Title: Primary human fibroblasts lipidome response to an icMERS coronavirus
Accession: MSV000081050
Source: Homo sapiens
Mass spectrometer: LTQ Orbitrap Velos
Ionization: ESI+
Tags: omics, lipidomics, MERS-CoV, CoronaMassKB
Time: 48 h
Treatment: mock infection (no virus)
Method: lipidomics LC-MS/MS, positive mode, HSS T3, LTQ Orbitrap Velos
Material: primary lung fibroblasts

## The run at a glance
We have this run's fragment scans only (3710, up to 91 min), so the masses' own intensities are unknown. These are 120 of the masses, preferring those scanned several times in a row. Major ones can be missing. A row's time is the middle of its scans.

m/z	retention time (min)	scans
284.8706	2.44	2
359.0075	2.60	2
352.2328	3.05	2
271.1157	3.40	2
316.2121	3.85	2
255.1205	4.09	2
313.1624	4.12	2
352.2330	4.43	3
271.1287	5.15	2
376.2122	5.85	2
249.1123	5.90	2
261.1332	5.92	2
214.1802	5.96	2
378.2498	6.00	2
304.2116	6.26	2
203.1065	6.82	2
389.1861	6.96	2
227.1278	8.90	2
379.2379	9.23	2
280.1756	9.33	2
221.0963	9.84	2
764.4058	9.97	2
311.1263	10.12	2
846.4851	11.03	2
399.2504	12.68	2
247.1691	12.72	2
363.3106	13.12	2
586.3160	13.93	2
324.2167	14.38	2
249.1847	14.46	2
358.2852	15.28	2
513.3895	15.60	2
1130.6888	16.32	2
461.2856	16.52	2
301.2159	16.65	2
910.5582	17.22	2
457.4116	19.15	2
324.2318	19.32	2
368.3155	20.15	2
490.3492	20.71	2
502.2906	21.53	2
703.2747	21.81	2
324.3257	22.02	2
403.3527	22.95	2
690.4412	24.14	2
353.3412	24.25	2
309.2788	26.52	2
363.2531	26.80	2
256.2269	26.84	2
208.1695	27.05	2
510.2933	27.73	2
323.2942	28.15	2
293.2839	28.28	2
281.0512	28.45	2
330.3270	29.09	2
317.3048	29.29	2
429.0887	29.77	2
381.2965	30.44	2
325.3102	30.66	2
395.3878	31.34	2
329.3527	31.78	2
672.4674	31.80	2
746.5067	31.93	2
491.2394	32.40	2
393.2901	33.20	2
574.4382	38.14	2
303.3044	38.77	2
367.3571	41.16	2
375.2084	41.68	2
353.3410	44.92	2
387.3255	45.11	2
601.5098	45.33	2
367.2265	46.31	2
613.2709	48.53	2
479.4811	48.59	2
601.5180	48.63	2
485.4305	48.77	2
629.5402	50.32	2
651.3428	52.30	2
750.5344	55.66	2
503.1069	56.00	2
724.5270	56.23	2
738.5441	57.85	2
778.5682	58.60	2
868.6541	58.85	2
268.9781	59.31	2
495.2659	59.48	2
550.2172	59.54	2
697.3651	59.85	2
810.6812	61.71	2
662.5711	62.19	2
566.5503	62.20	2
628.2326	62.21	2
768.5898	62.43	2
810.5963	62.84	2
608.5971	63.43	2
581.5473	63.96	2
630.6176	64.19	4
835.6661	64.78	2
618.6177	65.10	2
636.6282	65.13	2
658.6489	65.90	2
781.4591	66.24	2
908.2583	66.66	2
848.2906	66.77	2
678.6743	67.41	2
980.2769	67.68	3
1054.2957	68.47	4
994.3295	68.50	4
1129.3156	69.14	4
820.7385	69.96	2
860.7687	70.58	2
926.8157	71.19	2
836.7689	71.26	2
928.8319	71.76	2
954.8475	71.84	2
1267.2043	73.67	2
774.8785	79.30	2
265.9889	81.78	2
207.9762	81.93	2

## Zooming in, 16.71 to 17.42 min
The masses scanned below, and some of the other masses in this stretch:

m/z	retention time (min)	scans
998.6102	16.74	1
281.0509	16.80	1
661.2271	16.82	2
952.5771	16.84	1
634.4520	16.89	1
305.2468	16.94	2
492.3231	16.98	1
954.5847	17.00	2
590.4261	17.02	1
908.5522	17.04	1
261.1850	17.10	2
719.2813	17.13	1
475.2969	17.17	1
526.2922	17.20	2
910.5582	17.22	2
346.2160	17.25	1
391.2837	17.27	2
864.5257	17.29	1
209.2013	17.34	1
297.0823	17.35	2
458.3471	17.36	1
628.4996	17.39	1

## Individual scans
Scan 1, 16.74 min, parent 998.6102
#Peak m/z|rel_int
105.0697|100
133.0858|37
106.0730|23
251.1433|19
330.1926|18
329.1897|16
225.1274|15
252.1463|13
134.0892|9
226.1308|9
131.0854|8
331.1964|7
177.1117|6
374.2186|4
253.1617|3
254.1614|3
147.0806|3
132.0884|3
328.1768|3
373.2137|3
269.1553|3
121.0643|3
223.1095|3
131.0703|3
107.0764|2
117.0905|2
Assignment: Small ions: 133.0858 C6H13O3+, 131.0854 C10H11+, 105.0697 C8H9+.

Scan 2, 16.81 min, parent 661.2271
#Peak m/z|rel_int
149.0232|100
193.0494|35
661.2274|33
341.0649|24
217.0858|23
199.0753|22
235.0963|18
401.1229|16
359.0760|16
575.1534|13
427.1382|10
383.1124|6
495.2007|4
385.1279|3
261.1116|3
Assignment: Best ion formula, uncertain: C36H37O12+. (p = 0.72).
Candidates for C36H36O12 [M+H]+, with the chance of each: CC1(C)COC(=O)c2ccccc2C(=O)OCCOC(=O)c2ccccc2C(=O)OCC(C)(C)COC(=O)c2ccccc2C(=O)OC1 (in silico) 0.15; something else 0.85

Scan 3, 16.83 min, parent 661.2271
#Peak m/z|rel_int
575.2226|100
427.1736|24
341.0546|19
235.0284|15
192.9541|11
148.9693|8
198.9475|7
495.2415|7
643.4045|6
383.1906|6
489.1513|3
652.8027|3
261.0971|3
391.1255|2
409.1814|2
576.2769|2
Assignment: Best ion formula, uncertain: C36H37O12+. This scan alone may not settle the call.

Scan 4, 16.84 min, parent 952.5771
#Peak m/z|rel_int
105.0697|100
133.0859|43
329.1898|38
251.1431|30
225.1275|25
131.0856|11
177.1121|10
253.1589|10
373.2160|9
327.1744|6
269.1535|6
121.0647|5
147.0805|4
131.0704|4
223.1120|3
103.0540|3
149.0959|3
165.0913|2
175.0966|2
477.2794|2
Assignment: Small ions: 133.0859 C6H13O3+, 131.0856 C10H11+, 121.0647 C8H9O+, 105.0697 C8H9+.

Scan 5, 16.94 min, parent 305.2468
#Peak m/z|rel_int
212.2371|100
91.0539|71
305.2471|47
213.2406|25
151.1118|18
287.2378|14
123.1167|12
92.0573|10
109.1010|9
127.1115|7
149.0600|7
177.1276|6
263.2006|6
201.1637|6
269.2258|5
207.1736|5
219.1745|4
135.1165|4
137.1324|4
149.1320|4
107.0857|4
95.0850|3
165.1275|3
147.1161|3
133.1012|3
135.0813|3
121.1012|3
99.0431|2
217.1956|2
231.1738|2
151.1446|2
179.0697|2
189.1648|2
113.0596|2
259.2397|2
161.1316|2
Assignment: Likely formula C20H32O2 ([M+H]+, ion C20H33O2+).

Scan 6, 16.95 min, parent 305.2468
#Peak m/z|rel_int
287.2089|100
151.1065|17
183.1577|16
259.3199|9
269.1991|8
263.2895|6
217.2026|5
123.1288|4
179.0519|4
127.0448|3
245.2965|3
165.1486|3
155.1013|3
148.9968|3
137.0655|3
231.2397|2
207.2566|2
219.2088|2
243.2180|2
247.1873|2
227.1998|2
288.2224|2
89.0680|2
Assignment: Ion formula C20H33O2+; adduct and structure open. This scan alone may not settle the call. Some main peaks are unassigned, so the spectrum may be mixed.

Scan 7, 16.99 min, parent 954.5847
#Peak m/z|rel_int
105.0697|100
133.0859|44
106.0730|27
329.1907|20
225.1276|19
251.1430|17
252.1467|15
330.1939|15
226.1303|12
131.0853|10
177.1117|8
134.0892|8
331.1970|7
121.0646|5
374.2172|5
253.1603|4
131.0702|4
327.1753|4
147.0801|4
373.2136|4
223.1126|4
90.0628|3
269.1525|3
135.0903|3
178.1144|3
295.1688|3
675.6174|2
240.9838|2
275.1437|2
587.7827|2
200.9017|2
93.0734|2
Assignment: Small ions: 133.0859 C6H13O3+, 131.0853 C10H11+, 121.0646 C8H9O+, 105.0697 C8H9+.

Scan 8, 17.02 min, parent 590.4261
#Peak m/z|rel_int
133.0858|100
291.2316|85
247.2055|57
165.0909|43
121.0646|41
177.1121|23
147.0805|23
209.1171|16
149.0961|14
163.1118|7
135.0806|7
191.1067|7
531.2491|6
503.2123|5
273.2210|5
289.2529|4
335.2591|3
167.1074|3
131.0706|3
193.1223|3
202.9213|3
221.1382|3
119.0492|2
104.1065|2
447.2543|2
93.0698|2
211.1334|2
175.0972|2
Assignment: Tentatively CCCCCCCCCc1ccc(OCCOCCOCCOCCOCCOCCOCCOCCO)cc1 or a related isomer (C31H56O9, [M+NH4]+). (p = 0.52). Class: Phenol ethers.
Candidates for C31H56O9 [M+NH4]+, with the chance of each: CCCCCCCCCc1ccc(OCCOCCOCCOCCOCCOCCOCCOCCO)cc1 0.23; CCCCCCC(C)(C)c1ccc(OCCOCCOCCOCCOCCOCCOCCOCCO)cc1 0.08; CCCCC(CCCC)c1ccc(OCCOCCOCCOCCOCCOCCOCCOCCO)cc1 0.04; CCC(C)CCC(CC)c1ccc(OCCOCCOCCOCCOCCOCCOCCOCCO)cc1 0.04; something else 0.61

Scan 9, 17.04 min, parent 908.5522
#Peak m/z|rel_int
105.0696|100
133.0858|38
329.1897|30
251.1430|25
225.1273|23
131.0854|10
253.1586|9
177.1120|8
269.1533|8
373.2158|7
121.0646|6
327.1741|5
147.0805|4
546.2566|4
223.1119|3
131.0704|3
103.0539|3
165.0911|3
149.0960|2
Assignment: Small ions: 133.0858 C6H13O3+, 131.0854 C10H11+, 121.0646 C8H9O+, 105.0696 C8H9+.

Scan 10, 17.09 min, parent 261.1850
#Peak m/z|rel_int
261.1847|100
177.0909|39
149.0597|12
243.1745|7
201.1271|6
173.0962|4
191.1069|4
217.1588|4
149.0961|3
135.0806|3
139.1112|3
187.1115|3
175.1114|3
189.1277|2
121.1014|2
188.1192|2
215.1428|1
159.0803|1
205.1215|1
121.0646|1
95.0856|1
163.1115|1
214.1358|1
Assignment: Likely formula C17H24O2 ([M+H]+, ion C17H25O2+). (p = 0.84)

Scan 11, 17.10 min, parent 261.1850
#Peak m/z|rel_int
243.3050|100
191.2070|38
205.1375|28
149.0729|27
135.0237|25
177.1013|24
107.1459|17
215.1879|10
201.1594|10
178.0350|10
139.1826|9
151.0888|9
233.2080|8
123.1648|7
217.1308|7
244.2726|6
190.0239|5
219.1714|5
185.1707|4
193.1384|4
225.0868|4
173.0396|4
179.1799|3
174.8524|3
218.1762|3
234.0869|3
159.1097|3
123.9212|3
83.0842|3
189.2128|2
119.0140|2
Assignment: Ion formula C17H25O2+; adduct and structure open. This scan alone may not settle the call. Some main peaks are unassigned, so the spectrum may be mixed.

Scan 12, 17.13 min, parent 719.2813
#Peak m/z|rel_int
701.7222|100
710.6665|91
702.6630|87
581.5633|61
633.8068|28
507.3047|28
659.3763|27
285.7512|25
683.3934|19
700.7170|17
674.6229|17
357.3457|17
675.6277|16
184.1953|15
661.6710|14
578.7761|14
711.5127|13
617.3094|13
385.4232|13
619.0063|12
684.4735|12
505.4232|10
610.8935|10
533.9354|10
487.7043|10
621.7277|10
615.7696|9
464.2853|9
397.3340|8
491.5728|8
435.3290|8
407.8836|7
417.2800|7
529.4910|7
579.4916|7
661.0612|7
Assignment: Best ion formula, uncertain: C38H43N2O12+. This ion alone may not settle the call. Some main peaks are unassigned, so the spectrum may be mixed.

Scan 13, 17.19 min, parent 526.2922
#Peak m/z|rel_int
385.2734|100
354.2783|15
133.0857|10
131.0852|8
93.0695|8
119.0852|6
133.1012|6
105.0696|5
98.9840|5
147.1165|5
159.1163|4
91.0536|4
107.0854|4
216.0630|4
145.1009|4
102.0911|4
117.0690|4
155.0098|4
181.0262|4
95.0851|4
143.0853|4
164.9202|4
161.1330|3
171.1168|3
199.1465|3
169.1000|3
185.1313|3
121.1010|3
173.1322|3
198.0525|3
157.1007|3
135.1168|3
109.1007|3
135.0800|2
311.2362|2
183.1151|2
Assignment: Fragments are those of a lysophosphatidylethanolamine. Mass fits LPE 22:6, C27H44NO7P, as [M+H]+. Double-bond position and branching are not determined.

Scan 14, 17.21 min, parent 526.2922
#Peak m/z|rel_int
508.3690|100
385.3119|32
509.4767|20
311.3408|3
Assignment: Ion formula C27H45NO7P+; adduct and structure open. This scan alone may not settle the call. Some main peaks are unassigned, so the spectrum may be mixed.

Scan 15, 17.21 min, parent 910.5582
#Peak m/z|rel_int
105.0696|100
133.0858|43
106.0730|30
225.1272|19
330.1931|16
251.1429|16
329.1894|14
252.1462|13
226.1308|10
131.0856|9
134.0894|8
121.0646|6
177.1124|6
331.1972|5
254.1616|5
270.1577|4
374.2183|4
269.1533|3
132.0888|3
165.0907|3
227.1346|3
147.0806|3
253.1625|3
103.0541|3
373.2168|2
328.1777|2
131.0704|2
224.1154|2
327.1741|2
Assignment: Small ions: 133.0858 C6H13O3+, 131.0856 C10H11+, 121.0646 C8H9O+, 105.0696 C8H9+.

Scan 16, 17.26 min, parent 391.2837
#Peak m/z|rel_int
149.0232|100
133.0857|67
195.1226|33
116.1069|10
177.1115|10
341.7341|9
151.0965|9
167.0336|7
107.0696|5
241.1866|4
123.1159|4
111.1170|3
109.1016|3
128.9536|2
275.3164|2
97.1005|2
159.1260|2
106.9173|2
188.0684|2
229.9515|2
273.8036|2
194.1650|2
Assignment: Fragment formulas: 167.0336 C8H7O4+, 151.0965 C6H15O4+, 149.0232 C8H5O3+, 107.0696 C4H11O3+. Best ion formula, uncertain: C24H39O4+. (p = 0.53)

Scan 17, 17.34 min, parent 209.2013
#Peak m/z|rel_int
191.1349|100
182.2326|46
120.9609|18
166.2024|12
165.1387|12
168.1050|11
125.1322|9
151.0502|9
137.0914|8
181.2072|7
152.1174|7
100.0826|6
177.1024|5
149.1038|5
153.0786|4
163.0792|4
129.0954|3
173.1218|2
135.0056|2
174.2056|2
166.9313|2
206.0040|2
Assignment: Ion formula C13H25N2+; adduct and structure open. This scan alone may not settle the call. Some main peaks are unassigned, so the spectrum may be mixed.

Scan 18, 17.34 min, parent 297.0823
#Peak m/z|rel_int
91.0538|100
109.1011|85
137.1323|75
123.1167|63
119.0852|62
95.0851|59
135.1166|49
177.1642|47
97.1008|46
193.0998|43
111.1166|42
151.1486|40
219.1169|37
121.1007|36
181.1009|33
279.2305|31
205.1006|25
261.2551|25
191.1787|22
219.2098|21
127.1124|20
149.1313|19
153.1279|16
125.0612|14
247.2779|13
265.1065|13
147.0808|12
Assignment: Small ions: 119.0852 C9H11+, 95.0851 C7H11+, 91.0538 C7H7+.

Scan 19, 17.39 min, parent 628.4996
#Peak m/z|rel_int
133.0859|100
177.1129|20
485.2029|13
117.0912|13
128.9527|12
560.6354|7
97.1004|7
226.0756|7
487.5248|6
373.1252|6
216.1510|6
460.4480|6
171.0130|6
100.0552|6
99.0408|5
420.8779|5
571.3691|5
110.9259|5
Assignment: Tentatively CCCCCCCCCCCCCCOCCOCCOCCOCCOCCOCCOCCOCCOCCO or a related isomer (C32H66O10, [M+NH4]+). (p = 0.51).
Candidates for C32H66O10 [M+NH4]+, with the chance of each: CCCCCCCCCCCCCCOCCOCCOCCOCCOCCOCCOCCOCCOCCO 0.39; CCCCCCCCCCCCOCC(CC)OCCOCCOCCOCCOCCOCCOCCOCCO 0.06; CCCCCCCCCCCCOCCCCOCCOCCOCCOCCOCCOCCOCCOCCO 0.06; CCCCCCCCOCCOCCOCCOCCOCCOCCOCCOCCOCCOCCCCCC 0.03; CCCCCCCOCCOCCOCCOCCOCCOCCOCCOCCOCCOCCCCCCC 0.03; something else 0.43

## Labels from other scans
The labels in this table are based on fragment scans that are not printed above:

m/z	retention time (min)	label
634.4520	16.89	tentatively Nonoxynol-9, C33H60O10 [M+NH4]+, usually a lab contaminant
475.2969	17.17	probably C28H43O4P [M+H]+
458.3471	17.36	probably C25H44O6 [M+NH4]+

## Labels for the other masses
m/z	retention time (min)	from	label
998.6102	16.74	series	probably an ethoxylated polymer, one of a series 44.026 Da apart in neutral mass
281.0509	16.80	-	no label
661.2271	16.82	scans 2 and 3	tentatively C36H37O12+
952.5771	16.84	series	probably an ethoxylated polymer, one of a series 44.026 Da apart in neutral mass
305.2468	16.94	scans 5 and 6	probably C20H32O2 [M+H]+
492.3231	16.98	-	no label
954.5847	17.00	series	probably an ethoxylated polymer, one of a series 44.026 Da apart in neutral mass
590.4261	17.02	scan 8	tentatively CCCCCCCCCc1ccc(OCCOCCOCCOCCOCCOCCOCCOCCO)cc1 or an isomer, C31H56O9 [M+NH4]+, usually a lab contaminant
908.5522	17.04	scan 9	no label
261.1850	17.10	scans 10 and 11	probably C17H24O2 [M+H]+
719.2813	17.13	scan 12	tentatively C38H43N2O12+ (the spectrum may be mixed)
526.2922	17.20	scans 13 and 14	LPE 22:6, C27H44NO7P [M+H]+
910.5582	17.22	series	probably an ethoxylated polymer, one of a series 44.026 Da apart in neutral mass
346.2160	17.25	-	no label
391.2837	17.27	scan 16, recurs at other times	tentatively C24H39O4+ (perhaps background, or a peak's tail)
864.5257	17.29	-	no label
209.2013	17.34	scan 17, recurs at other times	probably C13H25N2+ (the spectrum may be mixed) (perhaps background, or a peak's tail)
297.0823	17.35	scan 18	no label
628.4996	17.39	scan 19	tentatively CCCCCCCCCCCCCCOCCOCCOCCOCCOCCOCCOCCOCCOCCO or an isomer, C32H66O10 [M+NH4]+, usually a lab contaminant